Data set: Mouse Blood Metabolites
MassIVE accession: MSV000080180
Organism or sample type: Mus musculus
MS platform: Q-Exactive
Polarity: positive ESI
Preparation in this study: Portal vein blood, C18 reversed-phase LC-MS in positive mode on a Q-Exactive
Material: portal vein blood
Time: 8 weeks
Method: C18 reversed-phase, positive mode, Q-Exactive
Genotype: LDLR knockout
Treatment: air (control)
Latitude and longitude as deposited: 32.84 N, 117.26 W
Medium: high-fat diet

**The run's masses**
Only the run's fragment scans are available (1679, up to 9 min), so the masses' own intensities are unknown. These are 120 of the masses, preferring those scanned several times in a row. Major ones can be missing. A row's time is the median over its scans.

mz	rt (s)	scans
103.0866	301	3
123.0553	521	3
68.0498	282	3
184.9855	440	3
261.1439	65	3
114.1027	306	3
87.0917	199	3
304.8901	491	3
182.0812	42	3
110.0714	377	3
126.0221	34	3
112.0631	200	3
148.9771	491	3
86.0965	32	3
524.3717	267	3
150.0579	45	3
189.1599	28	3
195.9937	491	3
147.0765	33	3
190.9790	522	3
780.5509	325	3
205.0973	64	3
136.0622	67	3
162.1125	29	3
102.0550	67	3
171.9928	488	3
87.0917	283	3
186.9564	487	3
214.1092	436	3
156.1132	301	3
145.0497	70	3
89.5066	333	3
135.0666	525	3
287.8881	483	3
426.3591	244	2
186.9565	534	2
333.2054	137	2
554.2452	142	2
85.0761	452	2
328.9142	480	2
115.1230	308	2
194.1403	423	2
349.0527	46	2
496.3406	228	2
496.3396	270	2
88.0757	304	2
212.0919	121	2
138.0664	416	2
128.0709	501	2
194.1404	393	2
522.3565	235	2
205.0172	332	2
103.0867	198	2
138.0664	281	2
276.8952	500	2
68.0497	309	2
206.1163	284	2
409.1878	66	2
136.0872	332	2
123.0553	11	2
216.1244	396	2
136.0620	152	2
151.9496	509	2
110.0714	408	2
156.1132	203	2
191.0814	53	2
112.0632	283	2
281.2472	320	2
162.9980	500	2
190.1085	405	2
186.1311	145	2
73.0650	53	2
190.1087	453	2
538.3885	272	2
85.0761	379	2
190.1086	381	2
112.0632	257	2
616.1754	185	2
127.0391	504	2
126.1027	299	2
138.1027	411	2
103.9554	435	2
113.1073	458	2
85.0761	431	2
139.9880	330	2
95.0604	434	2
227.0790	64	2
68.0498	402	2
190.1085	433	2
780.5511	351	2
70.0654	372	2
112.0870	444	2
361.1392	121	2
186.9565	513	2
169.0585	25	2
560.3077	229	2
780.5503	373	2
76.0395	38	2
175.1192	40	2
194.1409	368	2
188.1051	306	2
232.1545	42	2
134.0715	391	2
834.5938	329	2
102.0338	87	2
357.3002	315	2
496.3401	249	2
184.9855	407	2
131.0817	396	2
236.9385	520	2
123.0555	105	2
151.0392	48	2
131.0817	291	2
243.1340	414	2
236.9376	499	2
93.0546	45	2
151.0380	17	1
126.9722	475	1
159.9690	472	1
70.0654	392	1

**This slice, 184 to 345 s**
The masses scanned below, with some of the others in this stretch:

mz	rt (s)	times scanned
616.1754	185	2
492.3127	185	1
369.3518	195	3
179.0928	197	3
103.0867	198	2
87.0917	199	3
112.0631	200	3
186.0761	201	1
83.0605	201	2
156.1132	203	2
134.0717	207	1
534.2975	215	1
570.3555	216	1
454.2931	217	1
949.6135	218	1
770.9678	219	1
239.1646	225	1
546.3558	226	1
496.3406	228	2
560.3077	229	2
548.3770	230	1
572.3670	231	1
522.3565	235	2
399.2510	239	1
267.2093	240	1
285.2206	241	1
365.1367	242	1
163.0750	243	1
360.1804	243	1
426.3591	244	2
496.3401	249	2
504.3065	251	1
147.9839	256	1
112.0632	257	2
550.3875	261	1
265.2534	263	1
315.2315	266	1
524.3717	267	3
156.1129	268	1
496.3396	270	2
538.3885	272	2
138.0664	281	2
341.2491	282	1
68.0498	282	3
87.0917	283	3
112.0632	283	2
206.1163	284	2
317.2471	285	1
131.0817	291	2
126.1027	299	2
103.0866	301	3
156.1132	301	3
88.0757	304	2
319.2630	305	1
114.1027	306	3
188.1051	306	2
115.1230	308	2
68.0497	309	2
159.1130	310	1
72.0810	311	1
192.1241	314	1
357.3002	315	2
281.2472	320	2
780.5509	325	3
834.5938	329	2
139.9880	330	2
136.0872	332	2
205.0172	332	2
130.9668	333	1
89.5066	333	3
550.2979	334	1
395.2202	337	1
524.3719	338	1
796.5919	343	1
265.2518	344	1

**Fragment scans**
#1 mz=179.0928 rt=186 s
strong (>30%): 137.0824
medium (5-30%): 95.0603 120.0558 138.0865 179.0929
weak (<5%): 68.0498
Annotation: The ion is C8H11N4O+. Estimated probability 1.00.
Peaks: 179.0929 precursor; 137.0824 C6H9N4+ (C2H2O lost); 120.0558 C6H6N3+ (C2H5NO lost); 95.0603 C5H7N2+ (C3H4N2O lost); 68.0498 C4H6N+

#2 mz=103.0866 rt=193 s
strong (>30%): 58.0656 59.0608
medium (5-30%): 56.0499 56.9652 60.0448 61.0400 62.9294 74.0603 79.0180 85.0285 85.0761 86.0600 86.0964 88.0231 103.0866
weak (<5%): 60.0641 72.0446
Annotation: C4H11N2O+; most likely C4H10N2O as [M+H]+. No structure assigned. Estimated probability 0.93.
Candidates for C4H10N2O [M+H]+, with the chance of each: 1,4,5-oxadiazepane, C1COCCNN1: 6%; 2-methyl-1,3,4-oxadiazinane, CC1NNCCO1: 5%; 2,5-dimethyl-1,3,4-oxadiazolidine, CC1NNC(C)O1: 4%; not listed: 85%
Peaks: 103.0866 precursor; 86.0600 C4H8NO+ (NH3 lost); 85.0761 C4H9N2+ (H2O lost); 74.0603 C3H8NO+ (CH3N lost); 72.0446 C3H6NO+ (CH5N lost); 60.0448 C2H6NO+ (C2H5N lost); 59.0608 C2H7N2+ (C2H4O lost); 58.0656 C3H8N+ (CH3NO lost); 56.0499 C3H6N+ (CH5NO lost)

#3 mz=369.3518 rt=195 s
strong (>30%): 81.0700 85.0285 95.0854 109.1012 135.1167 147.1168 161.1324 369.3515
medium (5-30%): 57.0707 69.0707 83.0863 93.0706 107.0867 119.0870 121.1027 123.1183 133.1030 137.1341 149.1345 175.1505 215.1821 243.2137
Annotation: The ion is C27H45+. Estimated probability 0.92. Likely class: Steroids and steroid derivatives.
Peaks: 369.3515 precursor; 161.1324 C12H17+; 147.1168 C11H15+; 135.1167 C10H15+; 109.1012 C8H13+; 95.0854 C7H11+; 93.0706 C7H9+; 83.0863 C6H11+; 81.0700 C6H9+; 69.0707 C5H9+; 57.0707 C4H9+

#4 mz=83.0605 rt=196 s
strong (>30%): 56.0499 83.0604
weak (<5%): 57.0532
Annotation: C4H7N2+; most likely C4H6N2 as [M+H]+. No structure assigned. Estimated probability 0.95.
Candidates for C4H6N2 [M+H]+, with the chance of each: Fomepizole, Cc1cn[nH]c1: 39%; 4-methylimidazole, Cc1cnc[nH]1: 9%; not listed: 52%
Peaks: 83.0604 precursor; 56.0499 C3H6N+ (HCN lost)

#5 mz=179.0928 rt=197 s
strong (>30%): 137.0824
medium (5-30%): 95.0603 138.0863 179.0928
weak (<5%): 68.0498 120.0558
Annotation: The ion is C8H11N4O+. Estimated probability 1.00.
Peaks: 179.0928 precursor; 137.0824 C6H9N4+ (C2H2O lost); 120.0558 C6H6N3+ (C2H5NO lost); 95.0603 C5H7N2+ (C3H4N2O lost); 68.0498 C4H6N+

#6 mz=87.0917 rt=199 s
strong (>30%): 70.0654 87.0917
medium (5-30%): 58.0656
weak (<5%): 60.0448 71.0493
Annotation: The ion is C4H11N2+. May be an in-source fragment. Estimated probability 1.00.
Peaks: 87.0917 precursor; 70.0654 C4H8N+ (NH3 lost); 58.0656 C3H8N+ (CH3N lost)

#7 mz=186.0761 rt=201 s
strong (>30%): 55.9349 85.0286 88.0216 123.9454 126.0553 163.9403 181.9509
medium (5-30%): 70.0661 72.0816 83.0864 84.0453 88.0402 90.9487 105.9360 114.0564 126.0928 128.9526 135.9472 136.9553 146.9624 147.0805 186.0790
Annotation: The ion is C8H12NO4+. Much of the strong signal is not assigned to this ion.

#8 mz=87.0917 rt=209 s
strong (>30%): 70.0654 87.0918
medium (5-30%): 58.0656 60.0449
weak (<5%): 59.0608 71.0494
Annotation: The ion is C4H11N2+. Estimated probability 1.00.
Peaks: 87.0918 precursor; 70.0654 C4H8N+ (NH3 lost); 59.0608 C2H7N2+ (C2H4 lost); 58.0656 C3H8N+ (CH3N lost)

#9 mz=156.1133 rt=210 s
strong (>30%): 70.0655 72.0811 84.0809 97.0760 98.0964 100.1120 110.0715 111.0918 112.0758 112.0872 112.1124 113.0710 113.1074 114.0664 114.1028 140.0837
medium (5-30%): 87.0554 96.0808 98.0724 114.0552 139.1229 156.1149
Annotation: The ion is C7H14N3O+. Estimated probability 0.97.
Peaks: 156.1149 precursor; 114.1028 C5H12N3+ (C2H2O lost); 114.0664 C4H8N3O+ (C3H6 lost); 113.1074 C6H13N2+ (HNCO lost); 113.0710 C5H9N2O+ (C2H5N lost); 112.0872 C5H10N3+ (C2H4O lost); 112.0758 C6H10NO+ (CH4N2 lost); 111.0918 C6H11N2+ (CH3NO lost); 110.0715 C5H8N3+ (C2H6O lost); 100.1120 C6H14N+ (CN2O lost); 98.0964 C6H12N+ (CH2N2O lost); 97.0760 C5H9N2+ (C2H5NO lost); 96.0808 C6H10N+ (CH4N2O lost); 87.0554 C3H7N2O+ (C4H7N lost); 84.0809 C5H10N+ (C2H4N2O lost); 72.0811 C4H10N+ (C3H4N2O lost); 70.0655 C4H8N+ (C3H6N2O lost)

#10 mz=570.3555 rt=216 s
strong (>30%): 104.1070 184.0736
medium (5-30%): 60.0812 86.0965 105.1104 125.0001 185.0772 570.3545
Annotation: C30H53NO7P+; most likely C30H52NO7P as [M+H]+. No structure assigned. Estimated probability 0.99. Likely class: Glycerophospholipids.
Peaks: 570.3545 precursor; 184.0736 C5H15NO4P+; 125.0001 C2H6O4P+; 104.1070 C5H14NO+; 86.0965 C5H12N+; 60.0812 C3H10N+

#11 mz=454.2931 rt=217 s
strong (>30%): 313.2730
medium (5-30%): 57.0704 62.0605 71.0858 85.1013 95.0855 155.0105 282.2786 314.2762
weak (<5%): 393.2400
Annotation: Fragments are those of a lysophosphatidylethanolamine. Mass fits LPE 16:0, C21H44NO7P, as [M+H]+. Branching and the place of the chain on the backbone are not determined.
Peaks: 393.2400 C19H38O6P+ (C2H7NO lost); 313.2730 C19H37O3+; 282.2786 C18H36NO+; 155.0105 C3H8O5P+; 95.0855 C7H11+; 85.1013 C6H13+; 71.0858 C5H11+; 62.0605 C2H8NO+; 57.0704 C4H9+

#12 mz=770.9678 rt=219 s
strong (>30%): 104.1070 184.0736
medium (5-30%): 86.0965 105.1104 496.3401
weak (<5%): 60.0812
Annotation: Small ions: 104.1070 C5H14NO+, 86.0965 C5H12N+. Possible markers: 104.1070 (choline).

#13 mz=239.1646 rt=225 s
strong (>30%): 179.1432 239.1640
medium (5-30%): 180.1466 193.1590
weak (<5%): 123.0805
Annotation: The ion is C14H23O3+. Estimated probability 1.00.
Peaks: 239.1640 precursor; 193.1590 C13H21O+ (CH2O2 lost); 179.1432 C12H19O+ (C2H4O2 lost); 123.0805 C8H11O+

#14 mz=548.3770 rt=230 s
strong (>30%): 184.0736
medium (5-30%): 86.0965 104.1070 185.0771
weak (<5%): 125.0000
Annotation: Small ions: 104.1070 C5H14NO+, 86.0965 C5H12N+. Possible markers: 104.1070 (choline).

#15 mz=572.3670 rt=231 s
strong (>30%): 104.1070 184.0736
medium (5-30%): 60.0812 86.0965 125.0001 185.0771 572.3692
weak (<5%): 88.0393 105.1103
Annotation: Lipid LPC 22:4 (C30H54NO7P, [M+H]+), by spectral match. Double-bond position and branching are not determined. Belongs to lysophosphatidylcholine.
Peaks: 572.3692 precursor; 184.0736 C5H15NO4P+; 125.0001 C2H6O4P+; 104.1070 C5H14NO+

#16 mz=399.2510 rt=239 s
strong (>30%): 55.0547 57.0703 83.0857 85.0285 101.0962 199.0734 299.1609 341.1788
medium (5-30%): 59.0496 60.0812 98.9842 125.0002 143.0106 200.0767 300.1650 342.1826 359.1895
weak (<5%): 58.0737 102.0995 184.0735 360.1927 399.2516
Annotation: [M+H]+ of C18H39O7P: Tri(butoxyethyl)phosphate, CCCCOCCOP(=O)(OCCOCCCC)OCCOCCCC. Estimated probability 0.92. Likely class: Organic phosphoric acids and derivatives.
Candidates for C18H39O7P [M+H]+, with the chance of each: Tri(butoxyethyl)phosphate, CCCCOCCOP(=O)(OCCOCCCC)OCCOCCCC: 92%; not listed: 8%
Peaks: 399.2516 precursor; 299.1609 C12H28O6P+ (*OP(=O)(OCCOCCCC)OCCOCCCC); 199.0734 C6H16O5P+; 143.0106 C2H8O5P+; 125.0002 C2H6O4P+; 101.0962 C6H13O+ (*CCOCCCC); 98.9842 H4O4P+; 85.0285 C4H5O2+; 83.0857 C6H11+; 59.0496 C3H7O+; 57.0703 C4H9+ (*CCCC); 55.0547 C4H7+

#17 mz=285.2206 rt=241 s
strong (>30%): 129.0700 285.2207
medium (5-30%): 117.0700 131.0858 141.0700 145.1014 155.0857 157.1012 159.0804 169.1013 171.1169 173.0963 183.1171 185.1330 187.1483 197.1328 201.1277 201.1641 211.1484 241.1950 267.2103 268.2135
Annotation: A weak lead: FA 20:5, C20H30O2, [M+H-H2O]+. Estimated probability 0.60.
Peaks: 285.2207 precursor; 267.2103 C20H27+ (H2O lost); 241.1950 C18H25+ (C2H4O lost); 211.1484 C16H19+ (C4H10O lost); 201.1641 C15H21+ (C5H8O lost); 201.1277 C14H17O+ (C6H12 lost); 197.1328 C15H17+ (C5H12O lost); 187.1483 C14H19+ (C6H10O lost); 185.1330 C14H17+; 183.1171 C14H15+; 173.0963 C12H13O+; 171.1169 C13H15+; 169.1013 C13H13+; 159.0804 C11H11O+; 157.1012 C12H13+; 155.0857 C12H11+; 145.1014 C11H13+; 141.0700 C11H9+; 131.0858 C10H11+; 129.0700 C10H9+; 117.0700 C9H9+

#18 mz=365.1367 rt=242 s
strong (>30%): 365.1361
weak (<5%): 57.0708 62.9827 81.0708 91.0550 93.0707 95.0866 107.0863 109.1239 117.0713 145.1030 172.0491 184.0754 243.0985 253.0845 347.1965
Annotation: Ion formula probably C20H22NaO5+. Estimated probability 0.66.
Peaks: 365.1361 precursor; 243.0985 C13H16NaO3+; 172.0491 C9H9NaO2+•; 107.0863 C8H11+; 95.0866 C7H11+; 93.0707 C7H9+; 91.0550 C7H7+; 81.0708 C6H9+; 57.0708 C4H9+

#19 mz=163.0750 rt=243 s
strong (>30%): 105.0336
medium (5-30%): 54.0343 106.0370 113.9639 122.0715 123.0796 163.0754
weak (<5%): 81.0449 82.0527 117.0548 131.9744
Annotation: C10H11O2+; most likely C10H10O2 as [M+H]+. No structure assigned. Estimated probability 0.97.
Candidates for C10H10O2 [M+H]+, with the chance of each: Allyl benzoate, C=CCOC(=O)c1ccccc1: 35%; 3-oxatricyclo[5.2.1.01,5]dec-8-en-2-ylidenemethanone, O=C=C1OCC2CC3C=CC12C3: 15%; Benzoylacetone, CC(=O)CC(=O)c1ccccc1: 13%; not listed: 37%
Peaks: 163.0754 precursor; 105.0336 C7H5O+ (C3H6O lost)

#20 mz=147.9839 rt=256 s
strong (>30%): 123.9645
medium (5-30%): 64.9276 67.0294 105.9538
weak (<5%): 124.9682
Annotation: Likely inorganic or metal-containing ion. Estimated probability 0.80.

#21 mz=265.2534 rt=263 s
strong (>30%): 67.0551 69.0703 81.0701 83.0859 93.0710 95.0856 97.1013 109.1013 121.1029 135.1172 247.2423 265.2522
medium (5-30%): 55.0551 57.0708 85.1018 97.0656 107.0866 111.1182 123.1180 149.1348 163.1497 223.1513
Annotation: C18H33O+; most likely C18H34O2 as [M+H-H2O]+. No structure assigned. Estimated probability 0.93. Likely class: Fatty Acyls.
Peaks: 265.2522 precursor; 247.2423 C18H31+ (H2O lost); 135.1172 C10H15+; 109.1013 C8H13+; 107.0866 C8H11+; 97.1013 C7H13+; 97.0656 C6H9O+; 95.0856 C7H11+; 93.0710 C7H9+; 85.1018 C6H13+; 83.0859 C6H11+; 81.0701 C6H9+; 69.0703 C5H9+; 67.0551 C5H7+; 57.0708 C4H9+; 55.0551 C4H7+

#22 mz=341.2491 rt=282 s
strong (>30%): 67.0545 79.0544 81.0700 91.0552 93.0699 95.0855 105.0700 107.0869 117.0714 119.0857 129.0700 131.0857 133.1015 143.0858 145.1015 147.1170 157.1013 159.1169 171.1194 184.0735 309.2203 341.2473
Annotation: Precursor ion composition C23H33O2+; no structure assigned.
Peaks: 341.2473 precursor; 309.2203 C22H29O+ (CH4O lost); 159.1169 C12H15+; 157.1013 C12H13+; 147.1170 C11H15+; 145.1015 C11H13+; 143.0858 C11H11+; 133.1015 C10H13+; 131.0857 C10H11+; 129.0700 C10H9+; 119.0857 C9H11+; 105.0700 C8H9+; 95.0855 C7H11+; 93.0699 C7H9+; 91.0552 C7H7+; 81.0700 C6H9+; 79.0544 C6H7+; 67.0545 C5H7+

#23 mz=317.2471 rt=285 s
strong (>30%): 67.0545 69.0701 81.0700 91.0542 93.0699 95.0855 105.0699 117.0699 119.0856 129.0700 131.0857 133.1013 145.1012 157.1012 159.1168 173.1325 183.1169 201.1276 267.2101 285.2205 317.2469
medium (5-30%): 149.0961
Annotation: The ion is C21H33O2+. Estimated probability 1.00.
Peaks: 317.2469 precursor; 285.2205 C20H29O+ (CH4O lost); 267.2101 C20H27+; 201.1276 C14H17O+; 173.1325 C13H17+; 159.1168 C12H15+; 157.1012 C12H13+; 149.0961 C10H13O+; 145.1012 C11H13+; 133.1013 C10H13+; 131.0857 C10H11+; 129.0700 C10H9+; 119.0856 C9H11+; 117.0699 C9H9+; 105.0699 C8H9+; 95.0855 C7H11+; 93.0699 C7H9+; 91.0542 C7H7+; 81.0700 C6H9+; 69.0701 C5H9+; 67.0545 C5H7+

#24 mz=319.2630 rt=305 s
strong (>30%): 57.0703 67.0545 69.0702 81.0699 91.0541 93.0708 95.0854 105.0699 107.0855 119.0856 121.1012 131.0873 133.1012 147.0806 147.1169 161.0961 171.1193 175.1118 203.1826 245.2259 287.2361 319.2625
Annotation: The ion is C21H35O2+. Estimated probability 0.99.
Peaks: 319.2625 precursor; 287.2361 C20H31O+ (CH4O lost); 245.2259 C18H29+ (C3H6O2 lost); 175.1118 C12H15O+; 161.0961 C11H13O+; 147.1169 C11H15+; 147.0806 C10H11O+; 133.1012 C10H13+; 121.1012 C9H13+; 119.0856 C9H11+; 107.0855 C8H11+; 105.0699 C8H9+; 95.0854 C7H11+; 93.0708 C7H9+; 91.0541 C7H7+; 81.0699 C6H9+; 69.0702 C5H9+; 67.0545 C5H7+; 57.0703 C4H9+

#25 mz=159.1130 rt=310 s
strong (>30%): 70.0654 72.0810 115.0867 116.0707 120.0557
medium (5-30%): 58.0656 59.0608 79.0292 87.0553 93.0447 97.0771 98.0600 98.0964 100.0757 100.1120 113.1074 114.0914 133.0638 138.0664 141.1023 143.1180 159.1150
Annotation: C7H15N2O2+; most likely C7H14N2O2 as [M+H]+. No structure assigned. Estimated probability 0.95.
Candidates for C7H14N2O2 [M+H]+, with the chance of each: CC(=O)C(=O)NCCCCN (in silico): 15%; CC(=N)CCCC(N)C(=O)O (in silico): 3%; not listed: 82%
Peaks: 141.1023 C7H13N2O+ (H2O lost); 116.0707 C5H10NO2+ (C2H5N lost); 115.0867 C5H11N2O+ (C2H4O lost); 114.0914 C6H12NO+ (CH3NO lost); 113.1074 C6H13N2+ (CH2O2 lost); 100.1120 C6H14N+ (CHNO2 lost); 100.0757 C5H10NO+ (C2H5NO lost); 98.0964 C6H12N+ (CH3NO2 lost); 98.0600 C5H8NO+ (C2H7NO lost); 97.0771 C5H9N2+ (C2H6O2 lost); 93.0447 C5H5N2+; 87.0553 C3H7N2O+ (C4H8O lost); 79.0292 C4H3N2+; 72.0810 C4H10N+ (C3H5NO2 lost); 70.0654 C4H8N+ (C3H7NO2 lost); 59.0608 C2H7N2+; 58.0656 C3H8N+

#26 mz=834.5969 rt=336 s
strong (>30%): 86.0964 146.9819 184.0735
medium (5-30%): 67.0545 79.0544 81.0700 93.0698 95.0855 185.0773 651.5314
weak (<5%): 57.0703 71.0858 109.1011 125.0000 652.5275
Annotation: [M+H]+ of PC 40:6, C48H84NO8P. Estimated probability 0.93.
Peaks: 184.0735 C5H15NO4P+; 125.0000 C2H6O4P+; 109.1011 C8H13+; 95.0855 C7H11+; 93.0698 C7H9+; 86.0964 C5H12N+; 81.0700 C6H9+; 79.0544 C6H7+; 71.0858 C5H11+; 67.0545 C5H7+; 57.0703 C4H9+

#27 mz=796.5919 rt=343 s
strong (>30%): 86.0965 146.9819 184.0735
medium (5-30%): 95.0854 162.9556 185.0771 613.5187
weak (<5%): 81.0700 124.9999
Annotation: Small ions: 95.0854 C7H11+, 86.0965 C5H12N+.

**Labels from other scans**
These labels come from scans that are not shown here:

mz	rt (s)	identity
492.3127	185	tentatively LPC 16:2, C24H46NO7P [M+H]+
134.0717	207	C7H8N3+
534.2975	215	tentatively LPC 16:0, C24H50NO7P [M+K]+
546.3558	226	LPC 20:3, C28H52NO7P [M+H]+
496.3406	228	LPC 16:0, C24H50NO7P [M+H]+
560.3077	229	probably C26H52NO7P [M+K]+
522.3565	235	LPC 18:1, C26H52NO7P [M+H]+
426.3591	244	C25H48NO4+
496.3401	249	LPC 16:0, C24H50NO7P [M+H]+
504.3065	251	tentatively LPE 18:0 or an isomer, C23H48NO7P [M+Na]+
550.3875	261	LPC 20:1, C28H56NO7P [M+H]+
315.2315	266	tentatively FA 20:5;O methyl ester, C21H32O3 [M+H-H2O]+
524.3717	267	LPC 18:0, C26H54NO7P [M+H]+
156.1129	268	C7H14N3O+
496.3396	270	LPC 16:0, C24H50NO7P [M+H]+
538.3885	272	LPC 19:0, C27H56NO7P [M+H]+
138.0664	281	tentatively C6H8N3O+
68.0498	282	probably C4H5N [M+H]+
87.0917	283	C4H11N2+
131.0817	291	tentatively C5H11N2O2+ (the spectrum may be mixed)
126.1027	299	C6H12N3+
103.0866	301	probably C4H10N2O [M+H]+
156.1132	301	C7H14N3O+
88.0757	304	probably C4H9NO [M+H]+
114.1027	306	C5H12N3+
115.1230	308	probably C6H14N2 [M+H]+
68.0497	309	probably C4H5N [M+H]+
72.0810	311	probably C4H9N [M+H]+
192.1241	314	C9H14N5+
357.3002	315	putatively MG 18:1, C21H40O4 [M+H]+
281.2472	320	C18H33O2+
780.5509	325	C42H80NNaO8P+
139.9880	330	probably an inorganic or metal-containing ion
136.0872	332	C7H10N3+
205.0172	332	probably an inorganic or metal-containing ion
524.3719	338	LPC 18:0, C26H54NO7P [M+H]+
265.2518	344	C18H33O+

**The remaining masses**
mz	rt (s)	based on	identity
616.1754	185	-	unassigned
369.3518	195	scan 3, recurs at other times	C27H45+ (perhaps background, or a peak's tail)
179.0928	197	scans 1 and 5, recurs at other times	C8H11N4O+ (perhaps background, or a peak's tail)
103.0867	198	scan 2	probably C4H10N2O [M+H]+
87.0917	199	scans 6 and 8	C4H11N2+
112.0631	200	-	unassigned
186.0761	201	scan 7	probably C8H12NO4+ (the spectrum may be mixed)
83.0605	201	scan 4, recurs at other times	probably C4H6N2 [M+H]+ (perhaps background, or a peak's tail)
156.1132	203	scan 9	C7H14N3O+
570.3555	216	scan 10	probably C30H52NO7P [M+H]+
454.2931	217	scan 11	LPE 16:0, C21H44NO7P [M+H]+
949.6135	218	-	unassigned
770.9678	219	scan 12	unassigned
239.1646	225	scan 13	C14H23O3+
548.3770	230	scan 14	unassigned
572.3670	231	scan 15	putatively LPC 22:4, C30H54NO7P [M+H]+
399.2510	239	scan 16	Tri(butoxyethyl)phosphate, C18H39O7P [M+H]+, usually a lab contaminant
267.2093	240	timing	probably [M+H-2H2O]+ of the molecule that gives 285.2206 (tentatively FA 20:5)
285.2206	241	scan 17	tentatively FA 20:5, C20H30O2 [M+H-H2O]+
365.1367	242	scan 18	tentatively C20H22NaO5+
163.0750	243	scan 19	probably C10H10O2 [M+H]+
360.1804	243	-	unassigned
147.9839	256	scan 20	probably an inorganic or metal-containing ion
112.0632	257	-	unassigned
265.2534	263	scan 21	probably C18H34O2 [M+H-H2O]+
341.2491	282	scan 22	C23H33O2+
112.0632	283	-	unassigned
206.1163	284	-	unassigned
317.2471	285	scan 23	C21H33O2+
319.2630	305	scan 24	C21H35O2+
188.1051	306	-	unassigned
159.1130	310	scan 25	probably C7H14N2O2 [M+H]+
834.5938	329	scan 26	PC 40:6, C48H84NO8P [M+H]+
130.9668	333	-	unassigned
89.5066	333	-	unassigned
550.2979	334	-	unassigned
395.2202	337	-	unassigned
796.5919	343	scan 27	unassigned

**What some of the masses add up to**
- At 241 s, 2 masses probably come from one molecule, tentatively FA 20:5 (C20H30O2): 285.2206 [M+H-H2O]+ and 267.2093 [M+H-2H2O]+.